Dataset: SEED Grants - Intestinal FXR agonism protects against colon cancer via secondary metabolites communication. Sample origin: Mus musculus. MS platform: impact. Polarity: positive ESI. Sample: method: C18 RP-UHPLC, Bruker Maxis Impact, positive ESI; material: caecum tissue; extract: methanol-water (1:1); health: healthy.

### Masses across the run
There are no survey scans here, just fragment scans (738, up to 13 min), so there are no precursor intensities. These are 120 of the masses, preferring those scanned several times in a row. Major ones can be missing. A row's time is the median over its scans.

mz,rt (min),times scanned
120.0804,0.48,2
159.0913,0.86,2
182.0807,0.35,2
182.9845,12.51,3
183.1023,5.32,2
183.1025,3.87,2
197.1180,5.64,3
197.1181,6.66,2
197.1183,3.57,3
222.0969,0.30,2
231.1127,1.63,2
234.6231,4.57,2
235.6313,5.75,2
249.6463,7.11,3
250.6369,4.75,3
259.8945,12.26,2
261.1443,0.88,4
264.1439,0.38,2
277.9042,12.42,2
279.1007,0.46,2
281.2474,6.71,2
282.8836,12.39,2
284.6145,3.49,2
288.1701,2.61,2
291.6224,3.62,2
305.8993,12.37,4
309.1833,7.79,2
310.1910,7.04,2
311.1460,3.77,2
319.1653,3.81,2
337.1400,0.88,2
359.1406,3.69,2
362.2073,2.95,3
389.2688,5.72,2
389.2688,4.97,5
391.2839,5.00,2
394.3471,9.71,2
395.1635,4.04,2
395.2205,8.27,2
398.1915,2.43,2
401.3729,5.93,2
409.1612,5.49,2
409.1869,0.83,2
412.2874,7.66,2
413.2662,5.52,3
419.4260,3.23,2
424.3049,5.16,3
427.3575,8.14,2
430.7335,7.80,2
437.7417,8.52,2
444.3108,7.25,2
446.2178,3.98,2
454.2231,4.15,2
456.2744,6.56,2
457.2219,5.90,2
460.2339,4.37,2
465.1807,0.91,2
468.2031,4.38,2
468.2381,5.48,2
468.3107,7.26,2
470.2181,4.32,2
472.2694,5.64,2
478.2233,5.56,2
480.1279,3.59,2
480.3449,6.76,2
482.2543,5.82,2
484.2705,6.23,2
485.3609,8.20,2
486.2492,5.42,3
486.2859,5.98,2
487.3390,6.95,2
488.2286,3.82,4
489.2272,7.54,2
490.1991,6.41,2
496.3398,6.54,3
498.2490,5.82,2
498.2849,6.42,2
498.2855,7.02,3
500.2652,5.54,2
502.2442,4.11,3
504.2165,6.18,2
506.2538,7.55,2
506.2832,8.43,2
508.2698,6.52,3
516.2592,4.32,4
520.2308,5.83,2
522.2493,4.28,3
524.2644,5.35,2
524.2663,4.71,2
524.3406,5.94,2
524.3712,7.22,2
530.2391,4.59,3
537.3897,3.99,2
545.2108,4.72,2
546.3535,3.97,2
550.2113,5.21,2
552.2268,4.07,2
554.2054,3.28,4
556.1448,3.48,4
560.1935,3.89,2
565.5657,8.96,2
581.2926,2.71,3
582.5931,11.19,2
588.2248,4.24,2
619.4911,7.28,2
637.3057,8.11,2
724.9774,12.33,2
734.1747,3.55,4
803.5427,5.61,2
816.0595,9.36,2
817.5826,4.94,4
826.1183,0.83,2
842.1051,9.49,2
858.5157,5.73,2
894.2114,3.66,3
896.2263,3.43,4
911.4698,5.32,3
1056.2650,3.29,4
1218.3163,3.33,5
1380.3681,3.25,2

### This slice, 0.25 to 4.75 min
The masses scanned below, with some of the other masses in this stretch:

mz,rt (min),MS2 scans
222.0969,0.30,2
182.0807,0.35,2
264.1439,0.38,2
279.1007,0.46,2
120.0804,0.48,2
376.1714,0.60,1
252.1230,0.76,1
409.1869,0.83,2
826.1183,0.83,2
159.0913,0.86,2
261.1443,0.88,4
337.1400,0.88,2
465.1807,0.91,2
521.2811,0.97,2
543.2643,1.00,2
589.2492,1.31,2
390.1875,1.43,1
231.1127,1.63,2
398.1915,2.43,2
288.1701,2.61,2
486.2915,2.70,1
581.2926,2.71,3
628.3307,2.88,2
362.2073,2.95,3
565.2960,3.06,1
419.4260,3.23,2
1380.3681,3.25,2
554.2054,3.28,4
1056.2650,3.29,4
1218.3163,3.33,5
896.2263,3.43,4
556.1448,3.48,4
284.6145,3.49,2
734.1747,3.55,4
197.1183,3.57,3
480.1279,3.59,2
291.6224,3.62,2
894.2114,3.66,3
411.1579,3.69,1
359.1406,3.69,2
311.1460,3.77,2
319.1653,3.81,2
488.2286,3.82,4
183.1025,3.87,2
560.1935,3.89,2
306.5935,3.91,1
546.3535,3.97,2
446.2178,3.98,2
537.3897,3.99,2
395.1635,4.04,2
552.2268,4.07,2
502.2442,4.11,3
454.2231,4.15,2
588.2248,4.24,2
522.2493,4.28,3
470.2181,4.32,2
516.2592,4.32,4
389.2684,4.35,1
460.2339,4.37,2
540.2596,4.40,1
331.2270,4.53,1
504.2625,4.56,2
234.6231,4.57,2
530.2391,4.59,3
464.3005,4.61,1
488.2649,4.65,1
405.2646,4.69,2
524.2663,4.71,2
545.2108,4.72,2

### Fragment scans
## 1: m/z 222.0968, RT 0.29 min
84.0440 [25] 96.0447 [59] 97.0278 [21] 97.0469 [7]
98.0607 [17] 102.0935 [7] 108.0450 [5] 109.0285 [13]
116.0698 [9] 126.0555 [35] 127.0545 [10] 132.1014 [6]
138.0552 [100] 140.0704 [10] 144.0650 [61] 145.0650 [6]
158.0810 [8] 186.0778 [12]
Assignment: Ion C8H16NO6+, likely [M+H]+ of C8H15NO6; structure open. Confidence 0.94.
Fragment ions:
  84.0440 = C4H6NO+ loss of C4H10O5
  96.0447 = C5H6NO+
  97.0278 = C5H5O2+
  98.0607 = C5H8NO+ loss of C3H8O5
  108.0450 = C6H6NO+
  109.0285 = C6H5O2+
  116.0698 = C5H10NO2+ loss of C3H6O4
  126.0555 = C6H8NO2+
  132.1014 = C6H14NO2+ loss of C2H2O4
  138.0552 = C7H8NO2+
  140.0704 = C7H10NO2+
  144.0650 = C6H10NO3+ loss of C2H6O3
  158.0810 = C7H12NO3+ loss of CH2O2 + H2O
Structure candidates for C8H15NO6 [M+H]+, most likely first:
  36% N-acetylglucosamine, CC(=O)NC1C(O)OC(CO)C(O)C1O
  11% N-Acetyl-D-Mannosamine, CC(=O)NC(C=O)C(O)C(O)C(O)CO
  4% CC(=O)NC(C(=O)C(O)CO)C(O)CO
  49% none of these

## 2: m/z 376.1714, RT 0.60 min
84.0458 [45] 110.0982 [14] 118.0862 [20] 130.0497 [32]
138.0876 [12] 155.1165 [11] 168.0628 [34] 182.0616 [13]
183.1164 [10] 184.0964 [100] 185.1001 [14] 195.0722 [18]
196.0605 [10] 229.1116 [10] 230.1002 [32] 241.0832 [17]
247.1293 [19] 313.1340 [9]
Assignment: Ion C15H26N3O8+, likely [M+H]+ of C15H25N3O8; structure open. Confidence 0.76. Likely class: Carboxylic acids and derivatives.
Fragment ions:
  118.0862 = C5H12NO2+
  130.0497 = C5H8NO3+
  138.0876 = C3H12N3O3+
  155.1165 = C8H15N2O+
  183.1164 = C14H15+
  184.0964 = C9H14NO3+ loss of C6H12N2O5
  196.0605 = C9H10NO4+ loss of C6H16N2O4
  241.0832 = C13H11N3O2+•
  247.1293 = C10H19N2O5+ loss of C5H7NO3
Structure candidates for C15H25N3O8 [M+H]+, most likely first:
  7% Glu-Glu-Val, CC(C)C(NC(=O)C(CCC(=O)O)NC(=O)C(N)CCC(=O)O)C(=O)O
  6% CC(C)C(NC(CCC(=O)NC(CCC(N)=O)C(=O)O)C(=O)O)C(=O)O (in silico)
  6% CC(C)C(NC(=O)CCC(NC(=O)CCC(N)C(=O)O)C(=O)O)C(=O)O (in silico)
  81% none of these

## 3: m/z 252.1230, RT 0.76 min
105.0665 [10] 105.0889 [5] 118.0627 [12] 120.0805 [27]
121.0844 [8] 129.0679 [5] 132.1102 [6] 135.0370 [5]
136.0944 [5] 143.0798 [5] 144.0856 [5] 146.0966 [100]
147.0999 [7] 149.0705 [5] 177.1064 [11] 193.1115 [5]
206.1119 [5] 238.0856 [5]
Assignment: Ion C13H18NO4+, likely [M+H]+ of C13H17NO4; structure open. Confidence 0.95.
Fragment ions:
  120.0805 = C8H10N+ loss of C5H8O4
  146.0966 = C10H12N+ loss of C3H6O4
Structure candidates for C13H17NO4 [M+H]+, most likely first:
  13% 1-methyl hydrogen 3-phenyl-2(s),2'(s)-iminodipropionate, COC(=O)C(Cc1ccccc1)NC(C)C(=O)O
  87% none of these

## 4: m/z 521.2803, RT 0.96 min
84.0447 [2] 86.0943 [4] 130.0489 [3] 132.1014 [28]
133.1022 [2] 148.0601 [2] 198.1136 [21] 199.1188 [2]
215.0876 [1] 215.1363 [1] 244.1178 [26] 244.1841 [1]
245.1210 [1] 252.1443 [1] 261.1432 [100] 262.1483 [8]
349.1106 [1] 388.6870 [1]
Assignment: Ion formula C22H41N4O10+; adduct and structure open. Confidence 0.99. Likely class: Carboxylic acids and derivatives.
Fragment ions:
  132.1014 = C6H14NO2+
  198.1136 = C13H14N2+•
  244.1178 = C11H18NO5+
  261.1432 = C11H21N2O5+

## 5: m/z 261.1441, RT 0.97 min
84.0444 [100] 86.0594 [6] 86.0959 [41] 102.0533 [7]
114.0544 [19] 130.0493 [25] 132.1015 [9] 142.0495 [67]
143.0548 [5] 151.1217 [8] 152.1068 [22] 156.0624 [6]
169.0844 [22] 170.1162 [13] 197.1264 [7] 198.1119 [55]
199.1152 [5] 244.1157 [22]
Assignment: [M+H]+ of C11H20N2O5: gamma-Glutamylleucine, CC(C)CC(NC(=O)CCC(N)C(=O)O)C(=O)O, or an isomer much like it. Confidence 0.90.
Fragment ions:
  84.0444 = C4H6NO+ loss of C7H15NO4
  86.0594 = C4H8NO+ loss of C7H13NO4
  86.0959 = C5H12N+ loss of C6H9NO5
  114.0544 = C5H8NO2+ loss of C6H13NO3
  130.0493 = C5H8NO3+ loss of C6H13NO2
  132.1015 = C6H14NO2+ loss of C5H7NO3
  142.0495 = C6H8NO3+ loss of C5H13NO2
  151.1217 = C9H15N2+ loss of C2H6O5
  152.1068 = C9H14NO+ loss of C2H7NO4
  170.1162 = C9H16NO2+ loss of C2H5NO3
  198.1119 = C10H16NO3+ loss of CH5NO2
Structure candidates for C11H20N2O5 [M+H]+, most likely first:
  47% gamma-Glutamylleucine, CC(C)CC(NC(=O)CCC(N)C(=O)O)C(=O)O
  5% gamma-Glu-Ile, CCC(C)C(NC(=O)CCC(N)C(=O)O)C(=O)O
  4% CC(C)CC(NC(CCC(N)=O)C(=O)O)C(=O)O
  3% Glu-Leu, CC(C)CC(NC(=O)C(N)CCC(=O)O)C(=O)O
  41% none of these

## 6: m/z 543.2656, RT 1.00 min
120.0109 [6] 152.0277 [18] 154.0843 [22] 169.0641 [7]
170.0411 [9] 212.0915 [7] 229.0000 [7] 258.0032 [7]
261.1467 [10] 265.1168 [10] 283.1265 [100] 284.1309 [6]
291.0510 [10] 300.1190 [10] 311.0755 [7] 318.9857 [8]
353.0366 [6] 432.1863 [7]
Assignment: Ion formula C22H40N4NaO10+; adduct and structure open. A better scan would help confirm this. Confidence 0.97.
Fragment ions:
  169.0641 = C12H9O+
  212.0915 = C10H14NO4+
  265.1168 = C13H17N2O4+
  283.1265 = C11H20N2NaO5+
  300.1190 = C12H18N3O6+
  432.1863 = C19H30NO10+ loss of C3H10N3Na

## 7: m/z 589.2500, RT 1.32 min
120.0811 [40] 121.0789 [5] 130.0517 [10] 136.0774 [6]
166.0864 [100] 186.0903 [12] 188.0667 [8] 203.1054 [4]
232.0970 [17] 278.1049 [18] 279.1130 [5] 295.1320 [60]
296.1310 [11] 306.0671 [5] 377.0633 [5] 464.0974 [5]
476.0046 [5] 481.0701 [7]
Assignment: Ion formula C28H37N4O10+; adduct and structure open. Confidence 1.00.
Fragment ions:
  120.0811 = C8H10N+
  166.0864 = C9H12NO2+
  186.0903 = C12H12NO+
  188.0667 = C6H10N3O4+
  203.1054 = C13H15O2+
  232.0970 = C13H14NO3+
  278.1049 = C17H14N2O2+•
  279.1130 = C17H15N2O2+
  295.1320 = C19H19O3+

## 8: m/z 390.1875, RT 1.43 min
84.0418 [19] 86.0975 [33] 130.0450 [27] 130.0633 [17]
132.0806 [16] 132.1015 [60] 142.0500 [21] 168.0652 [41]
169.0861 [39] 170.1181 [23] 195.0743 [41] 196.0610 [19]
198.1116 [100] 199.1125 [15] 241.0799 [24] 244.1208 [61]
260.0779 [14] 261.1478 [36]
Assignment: Ion C16H28N3O8+, likely [M+H]+ of C16H27N3O8; structure open. Confidence 0.95.
Fragment ions:
  132.0806 = C9H10N+
  132.1015 = C6H14NO2+
  142.0500 = C6H8NO3+
  168.0652 = C8H10NO3+
  169.0861 = C9H13O3+
  170.1181 = C9H16NO2+
  198.1116 = C10H16NO3+ loss of C6H12N2O5
  244.1208 = C14H16N2O2+•
  260.0779 = C13H12N2O4+•
  261.1478 = C14H19N3O2+•
Structure candidates for C16H27N3O8 [M+H]+, most likely first:
  20% CC(C)CC(NC(=O)CCC(NC(=O)CCC(N)C(=O)O)C(=O)O)C(=O)O (in silico)
  80% none of these

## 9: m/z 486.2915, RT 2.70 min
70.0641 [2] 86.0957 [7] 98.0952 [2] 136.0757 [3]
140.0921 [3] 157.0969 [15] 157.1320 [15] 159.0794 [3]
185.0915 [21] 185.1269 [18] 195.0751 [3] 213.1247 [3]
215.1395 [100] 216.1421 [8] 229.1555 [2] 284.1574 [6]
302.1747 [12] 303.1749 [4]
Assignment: Ion C22H40N5O7+, likely [M+H]+ of C22H39N5O7; structure open. Confidence 0.96.
Fragment ions:
  86.0957 = C5H12N+
  157.0969 = C7H13N2O2+
  185.0915 = C8H13N2O3+
  215.1395 = C10H19N2O3+
Structure candidates for C22H39N5O7 [M+H]+, most likely first:
  9% CC(C)CC(N)C(=O)NC(C)C(=O)NC(CO)C(=O)N1CCCC1C(=O)NC(C(=O)O)C(C)C (in silico)
  3% CC(C)CC(NC(=O)C(C)N)C(=O)NC(CO)C(=O)N1CCCC1C(=O)NC(C(=O)O)C(C)C (in silico)
  88% none of these

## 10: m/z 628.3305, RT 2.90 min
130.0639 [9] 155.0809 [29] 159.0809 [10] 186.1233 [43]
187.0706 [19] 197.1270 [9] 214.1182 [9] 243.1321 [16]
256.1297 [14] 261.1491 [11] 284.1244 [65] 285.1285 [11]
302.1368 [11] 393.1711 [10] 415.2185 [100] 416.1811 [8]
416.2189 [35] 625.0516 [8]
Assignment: Ion C27H46N7O10+, likely [M+H]+ of C27H45N7O10; structure open. Confidence 0.93.
Fragment ions:
  130.0639 = C9H8N+
  155.0809 = C7H11N2O2+
  159.0809 = C11H11O+
  186.1233 = C8H16N3O2+
  187.0706 = C7H11N2O4+
  197.1270 = C10H17N2O2+
  214.1182 = C9H16N3O3+
  261.1491 = C16H21O3+
  302.1368 = C17H20NO4+
  393.1711 = C13H25N6O8+
  415.2185 = C18H31N4O7+
Structure candidates for C27H45N7O10 [M+H]+, most likely first:
  8% CCC(C)C(NC(=O)C(CCC(=O)O)NC(=O)CNC(=O)C1CCCN1C(=O)C(NC(=O)C(N)CC(N)=O)C(C)C)C(=O)O (in silico)
  3% CC(C)CC(NC(=O)C(CCC(=O)O)NC(=O)CNC(=O)C1CCCN1C(=O)C(NC(=O)C(N)CC(N)=O)C(C)C)C(=O)O (in silico)
  89% none of these

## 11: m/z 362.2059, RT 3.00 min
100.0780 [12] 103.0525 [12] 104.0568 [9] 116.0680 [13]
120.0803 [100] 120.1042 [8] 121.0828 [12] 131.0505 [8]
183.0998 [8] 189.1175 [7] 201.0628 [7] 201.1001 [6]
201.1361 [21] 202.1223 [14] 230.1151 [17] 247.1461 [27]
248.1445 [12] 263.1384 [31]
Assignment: Ion C19H28N3O4+, likely [M+H]+ of C19H27N3O4; structure open. A better scan would help confirm this. Confidence 0.73.
Fragment ions:
  120.0803 = C8H10N+
  202.1223 = C13H16NO+ loss of C6H12N2O3
  263.1384 = C14H19N2O3+ loss of C5H9NO
Structure candidates for C19H27N3O4 [M+H]+, most likely first:
  28% Val-Phe-Pro, CC(C)C(N)C(=O)NC(Cc1ccccc1)C(=O)N1CCCC1C(=O)O
  19% Phe-Val-Pro, CC(C)C(NC(=O)C(N)Cc1ccccc1)C(=O)N1CCCC1C(=O)O
  4% CCCC(N)C(=O)NC(Cc1ccccc1)C(=O)N1CCCC1C(=O)O (in silico)
  49% none of these

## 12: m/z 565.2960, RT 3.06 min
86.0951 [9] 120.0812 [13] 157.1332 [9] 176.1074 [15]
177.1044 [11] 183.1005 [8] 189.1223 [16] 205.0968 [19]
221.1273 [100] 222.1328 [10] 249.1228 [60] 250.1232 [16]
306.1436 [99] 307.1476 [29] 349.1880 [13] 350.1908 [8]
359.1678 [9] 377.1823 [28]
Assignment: Ion C26H41N6O8+, likely [M+H]+ of C26H40N6O8; structure open. Confidence 0.97.
Fragment ions:
  120.0812 = C8H10N+
  157.1332 = C8H17N2O+
  176.1074 = C11H14NO+
  183.1005 = C10H15O3+
  189.1223 = C8H17N2O3+
  205.0968 = C11H13N2O2+
  221.1273 = C12H17N2O2+
  249.1228 = C13H17N2O3+
  250.1232 = C17H16NO+
  306.1436 = C15H20N3O4+
  349.1880 = C19H27NO5+•
  350.1908 = C14H28N3O7+

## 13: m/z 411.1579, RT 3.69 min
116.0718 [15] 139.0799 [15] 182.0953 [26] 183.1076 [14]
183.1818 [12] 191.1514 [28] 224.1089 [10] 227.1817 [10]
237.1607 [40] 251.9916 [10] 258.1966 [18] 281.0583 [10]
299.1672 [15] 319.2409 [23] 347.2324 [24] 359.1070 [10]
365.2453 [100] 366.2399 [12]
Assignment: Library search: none. No confident formula.

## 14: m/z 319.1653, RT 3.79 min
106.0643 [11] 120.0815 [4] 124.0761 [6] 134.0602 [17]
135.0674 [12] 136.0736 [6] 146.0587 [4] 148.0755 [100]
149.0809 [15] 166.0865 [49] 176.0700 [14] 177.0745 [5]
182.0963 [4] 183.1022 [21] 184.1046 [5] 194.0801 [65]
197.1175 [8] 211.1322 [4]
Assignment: Ion C17H23N2O4+, likely [M+H]+ of C17H22N2O4; structure open. Confidence 0.86.
Fragment ions:
  106.0643 = C7H8N+
  124.0761 = C7H10NO+ loss of C10H13NO3
  134.0602 = C8H8NO+ loss of C9H15NO3
  135.0674 = C8H9NO+•
  148.0755 = C9H10NO+ loss of C8H13NO3
  166.0865 = C9H12NO2+ loss of C8H11NO2
  176.0700 = C10H10NO2+ loss of C7H13NO2
  194.0801 = C10H12NO3+ loss of C7H11NO
  197.1175 = C11H17O3+ loss of C6H6N2O
  211.1322 = C12H19O3+ loss of C5H4N2O

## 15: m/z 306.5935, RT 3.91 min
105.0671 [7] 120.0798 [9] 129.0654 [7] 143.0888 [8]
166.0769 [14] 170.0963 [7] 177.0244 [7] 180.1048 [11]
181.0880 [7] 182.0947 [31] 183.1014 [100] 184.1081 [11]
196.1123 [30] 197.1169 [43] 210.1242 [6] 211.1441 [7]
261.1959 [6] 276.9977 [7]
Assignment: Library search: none. No confident formula.

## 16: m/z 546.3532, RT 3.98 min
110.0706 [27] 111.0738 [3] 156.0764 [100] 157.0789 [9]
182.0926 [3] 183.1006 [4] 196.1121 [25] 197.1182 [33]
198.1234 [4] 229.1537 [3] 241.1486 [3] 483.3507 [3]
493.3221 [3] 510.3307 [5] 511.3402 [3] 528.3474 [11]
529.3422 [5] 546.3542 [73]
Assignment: Ion C30H48N3O6+, likely [M+H]+ of C30H47N3O6; structure open. Confidence 0.94.
Fragment ions:
  110.0706 = C5H8N3+
  156.0764 = C6H10N3O2+
  196.1121 = C14H14N+
  510.3307 = C30H44N3O4+ loss of 2 H2O
  546.3542 = C30H48N3O6+ precursor
Structure candidates for C30H47N3O6 [M+H]+, most likely first:
  27% CC(CCC(=O)O)C1CCC2C3C(O)CC4CC(NC(Cc5cnc[nH]5)C(=O)O)CCC4(C)C3CC(O)C12C
  6% His-bMCA, CC(CCC(=O)NC(Cc1cnc[nH]1)C(=O)O)C1CCC2C3C(O)C(O)C4CC(O)CCC4(C)C3CCC12C (in silico)
  67% none of these

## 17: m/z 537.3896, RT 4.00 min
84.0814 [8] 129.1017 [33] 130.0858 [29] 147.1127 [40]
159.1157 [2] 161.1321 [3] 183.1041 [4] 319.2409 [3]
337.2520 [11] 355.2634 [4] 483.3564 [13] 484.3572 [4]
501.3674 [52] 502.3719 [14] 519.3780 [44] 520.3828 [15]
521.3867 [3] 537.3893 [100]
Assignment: Ion C30H53N2O6+, likely [M+H]+ of C30H52N2O6; structure open. Confidence 0.98.
Fragment ions:
  84.0814 = C5H10N+
  129.1017 = C6H13N2O+
  130.0858 = C6H12NO2+
  147.1127 = C6H15N2O2+
  159.1157 = C12H15+
  161.1321 = C12H17+
  483.3564 = C30H47N2O3+ loss of 3 H2O
  501.3674 = C30H49N2O4+ loss of 2 H2O
  519.3780 = C30H51N2O5+ loss of H2O
  537.3893 = C30H53N2O6+ precursor

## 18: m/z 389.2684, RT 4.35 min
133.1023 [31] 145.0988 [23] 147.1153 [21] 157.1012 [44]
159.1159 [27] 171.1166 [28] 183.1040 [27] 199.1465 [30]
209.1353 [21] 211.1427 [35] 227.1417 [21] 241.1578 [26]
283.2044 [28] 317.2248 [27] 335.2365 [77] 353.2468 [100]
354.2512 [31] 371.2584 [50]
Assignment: Ion formula C24H37O4+; adduct and structure open. Confidence 1.00.
Fragment ions:
  157.1012 = C12H13+
  159.1159 = C12H15+
  171.1166 = C13H15+
  227.1417 = C16H19O+ loss of C8H18O3
  241.1578 = C17H21O+ loss of C7H16O3
  283.2044 = C20H27O+ loss of C4H10O3
  317.2248 = C24H29+
  335.2365 = C24H31O+ loss of 3 H2O
  353.2468 = C24H33O2+ loss of 2 H2O
  371.2584 = C24H35O3+ loss of H2O
Structure candidates, most likely first:
  11% 3,12-Diketocholanic acid, CC(CCC(=O)O)C1CCC2C3CCC4CC(=O)CCC4(C)C3CC(=O)C12C as [M+H]+
  10% CC(CCC(=O)O)C1CCC2C3C(O)C(O)C4CC(O)CCC4(C)C3CC(O)C12C as [M+H-2H2O]+
  4% 3,7-Diketocholanic acid, CC(CCC(=O)O)C1CCC2C3C(=O)CC4CC(=O)CCC4(C)C3CCC12C as [M+H]+
  75% none of these

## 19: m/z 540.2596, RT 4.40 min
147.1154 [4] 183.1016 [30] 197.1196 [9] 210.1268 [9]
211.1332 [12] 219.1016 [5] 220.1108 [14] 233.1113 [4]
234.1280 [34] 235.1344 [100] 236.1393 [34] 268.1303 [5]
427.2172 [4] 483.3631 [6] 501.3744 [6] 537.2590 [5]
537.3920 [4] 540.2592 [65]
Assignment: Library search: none. Ranked ion formulas (unconfirmed): C30H38NO8+, score 0.55. Under C30H38NO8+: peaks explained: 234.1280 C17H16N+, 220.1108 C16H14N+, 219.1016 C13H15O3+, 211.1332 C12H19O3+, 210.1268 C15H16N+, 183.1016 C10H15O3+.

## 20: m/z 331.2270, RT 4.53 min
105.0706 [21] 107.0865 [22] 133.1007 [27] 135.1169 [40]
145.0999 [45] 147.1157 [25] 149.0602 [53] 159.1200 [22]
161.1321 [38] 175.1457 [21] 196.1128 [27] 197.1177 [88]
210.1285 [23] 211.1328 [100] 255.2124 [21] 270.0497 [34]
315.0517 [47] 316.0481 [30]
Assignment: Ion formula C21H31O3+; adduct and structure open. Confidence 0.97.
Fragment ions:
  105.0706 = C8H9+
  133.1007 = C10H13+ loss of C11H18O3
  135.1169 = C10H15+ loss of C11H16O3
  145.0999 = C11H13+ loss of C10H18O3
  147.1157 = C11H15+ loss of C10H16O3
  149.0602 = C9H9O2+ loss of C12H22O
  161.1321 = C12H17+ loss of C9H14O3
  197.1177 = C11H17O3+ loss of C10H14
  211.1328 = C12H19O3+ loss of C9H12
Structure candidates, most likely first:
  28% CC12CCC(O)CC1CCC1C2C(O)CC2(C)C1CCC2(O)C(=O)CO as [M+H-2H2O]+
  6% CC(=O)OC1CCC2C3CC=C4C(=O)CCCC4(C)C3CCC12C as [M+H]+
  5% CC(=O)OC1=CCC2C3CCC4CC5OC5CC4(C)C3CCC12C as [M+H]+
  5% 4beta,5beta-Epoxypregnane-3,20-dione, CC(=O)C1CCC2C3CCC45OC4C(=O)CCC5(C)C3CCC12C as [M+H]+
  56% none of these

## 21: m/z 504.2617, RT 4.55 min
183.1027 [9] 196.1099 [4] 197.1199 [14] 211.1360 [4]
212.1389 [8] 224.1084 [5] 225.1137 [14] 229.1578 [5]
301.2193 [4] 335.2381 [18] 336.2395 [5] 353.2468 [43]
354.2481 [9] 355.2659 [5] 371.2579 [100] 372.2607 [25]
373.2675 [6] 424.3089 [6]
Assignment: Ion C24H42NO8S+, likely [M+NH4]+ of C24H38O8S; structure open.

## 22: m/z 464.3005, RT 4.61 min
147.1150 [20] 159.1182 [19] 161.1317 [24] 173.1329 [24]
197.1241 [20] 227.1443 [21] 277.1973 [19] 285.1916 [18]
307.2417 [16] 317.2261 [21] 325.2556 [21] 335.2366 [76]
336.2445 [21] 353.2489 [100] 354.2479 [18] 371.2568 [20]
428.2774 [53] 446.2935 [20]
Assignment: Ion C26H42NO6+, likely [M+H]+ of C26H41NO6; structure open.

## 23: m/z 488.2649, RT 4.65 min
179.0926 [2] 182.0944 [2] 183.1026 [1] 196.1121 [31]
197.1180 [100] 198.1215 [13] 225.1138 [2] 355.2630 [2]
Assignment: Ion formula probably C27H38NO7+. A better scan would help confirm this.

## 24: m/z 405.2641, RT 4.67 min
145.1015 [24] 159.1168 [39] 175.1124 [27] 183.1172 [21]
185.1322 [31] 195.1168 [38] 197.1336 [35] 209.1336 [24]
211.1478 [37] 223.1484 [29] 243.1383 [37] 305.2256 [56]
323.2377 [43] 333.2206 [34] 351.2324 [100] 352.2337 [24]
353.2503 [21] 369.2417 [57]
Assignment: Tentative: 3a-7,12-diketo-cholanic-acid (C24H36O5, [M+H]+), CC(CCC(=O)O)C1CCC2C3C(=O)CC4CC(O)CCC4(C)C3CC(=O)C12C, or a close isomer.
Fragment ions:
  145.1015 = C11H13+
  159.1168 = C12H15+
  183.1172 = C14H15+
  185.1322 = C14H17+
  195.1168 = C15H15+
  211.1478 = C16H19+ loss of C8H18O5
  243.1383 = C16H19O2+ loss of C8H18O3
  305.2256 = C23H29+
  323.2377 = C23H31O+
  333.2206 = C24H29O+
  351.2324 = C24H31O2+ loss of 3 H2O
  369.2417 = C24H33O3+ loss of 2 H2O

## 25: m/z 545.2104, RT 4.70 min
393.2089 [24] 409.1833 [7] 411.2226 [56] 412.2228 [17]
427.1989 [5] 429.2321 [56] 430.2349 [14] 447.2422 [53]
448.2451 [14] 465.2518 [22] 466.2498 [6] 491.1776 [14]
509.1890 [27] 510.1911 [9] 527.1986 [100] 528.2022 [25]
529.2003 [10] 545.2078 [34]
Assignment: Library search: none. No confident formula. Mass differences fit H2O to 527.1986, 2 H2O to 509.1890, 3 H2O to 491.1776, SO3 to 465.2518.

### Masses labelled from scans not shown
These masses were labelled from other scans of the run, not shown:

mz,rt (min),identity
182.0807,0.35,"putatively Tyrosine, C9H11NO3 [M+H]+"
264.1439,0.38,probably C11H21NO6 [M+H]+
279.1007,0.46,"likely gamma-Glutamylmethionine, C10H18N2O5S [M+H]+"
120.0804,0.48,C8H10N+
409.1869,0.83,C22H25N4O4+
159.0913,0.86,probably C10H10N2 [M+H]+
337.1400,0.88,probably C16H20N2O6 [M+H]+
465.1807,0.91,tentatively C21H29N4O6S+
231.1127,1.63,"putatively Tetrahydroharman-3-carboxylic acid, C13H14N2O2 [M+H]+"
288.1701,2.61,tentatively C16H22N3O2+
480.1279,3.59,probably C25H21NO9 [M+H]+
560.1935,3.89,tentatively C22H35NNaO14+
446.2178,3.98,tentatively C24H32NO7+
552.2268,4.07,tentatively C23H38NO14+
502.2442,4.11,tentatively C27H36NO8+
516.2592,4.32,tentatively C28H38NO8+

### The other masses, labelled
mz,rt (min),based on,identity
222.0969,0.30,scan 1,probably C8H15NO6 [M+H]+
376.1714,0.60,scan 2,probably C15H25N3O8 [M+H]+
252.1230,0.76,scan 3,probably C13H17NO4 [M+H]+
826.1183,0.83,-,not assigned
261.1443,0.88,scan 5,"gamma-Glutamylleucine or an isomer, C11H20N2O5 [M+H]+"
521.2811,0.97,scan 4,C22H41N4O10+
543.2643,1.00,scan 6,probably C22H40N4NaO10+
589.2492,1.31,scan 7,C28H37N4O10+
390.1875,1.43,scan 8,probably C16H27N3O8 [M+H]+
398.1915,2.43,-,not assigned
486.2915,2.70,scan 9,probably C22H39N5O7 [M+H]+
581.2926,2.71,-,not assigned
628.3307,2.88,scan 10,probably C27H45N7O10 [M+H]+
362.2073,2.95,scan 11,probably C19H27N3O4 [M+H]+
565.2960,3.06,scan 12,probably C26H40N6O8 [M+H]+
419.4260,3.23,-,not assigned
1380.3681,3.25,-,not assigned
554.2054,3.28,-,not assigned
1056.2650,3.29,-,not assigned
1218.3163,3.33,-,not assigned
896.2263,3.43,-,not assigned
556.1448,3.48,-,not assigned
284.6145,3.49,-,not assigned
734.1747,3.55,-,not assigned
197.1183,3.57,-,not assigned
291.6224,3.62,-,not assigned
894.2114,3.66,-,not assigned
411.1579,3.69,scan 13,not assigned
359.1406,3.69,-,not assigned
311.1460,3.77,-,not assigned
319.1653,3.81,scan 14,probably C17H22N2O4 [M+H]+
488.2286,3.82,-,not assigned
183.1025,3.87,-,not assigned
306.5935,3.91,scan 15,not assigned
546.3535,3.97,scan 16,probably C30H47N3O6 [M+H]+
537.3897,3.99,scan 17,probably C30H52N2O6 [M+H]+
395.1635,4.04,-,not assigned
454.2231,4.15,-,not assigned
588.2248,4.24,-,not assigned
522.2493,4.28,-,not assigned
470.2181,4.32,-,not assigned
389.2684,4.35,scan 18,C24H37O4+
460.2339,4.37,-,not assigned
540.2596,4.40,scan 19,not assigned
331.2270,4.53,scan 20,C21H31O3+
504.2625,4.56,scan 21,probably C24H38O8S [M+NH4]+
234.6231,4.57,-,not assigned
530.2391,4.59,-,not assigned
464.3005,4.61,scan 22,probably C26H41NO6 [M+H]+
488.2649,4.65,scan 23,tentatively C27H38NO7+
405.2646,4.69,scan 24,"tentatively 3a-7,12-diketo-cholanic-acid or an isomer, C24H36O5 [M+H]+"
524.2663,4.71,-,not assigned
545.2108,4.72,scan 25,not assigned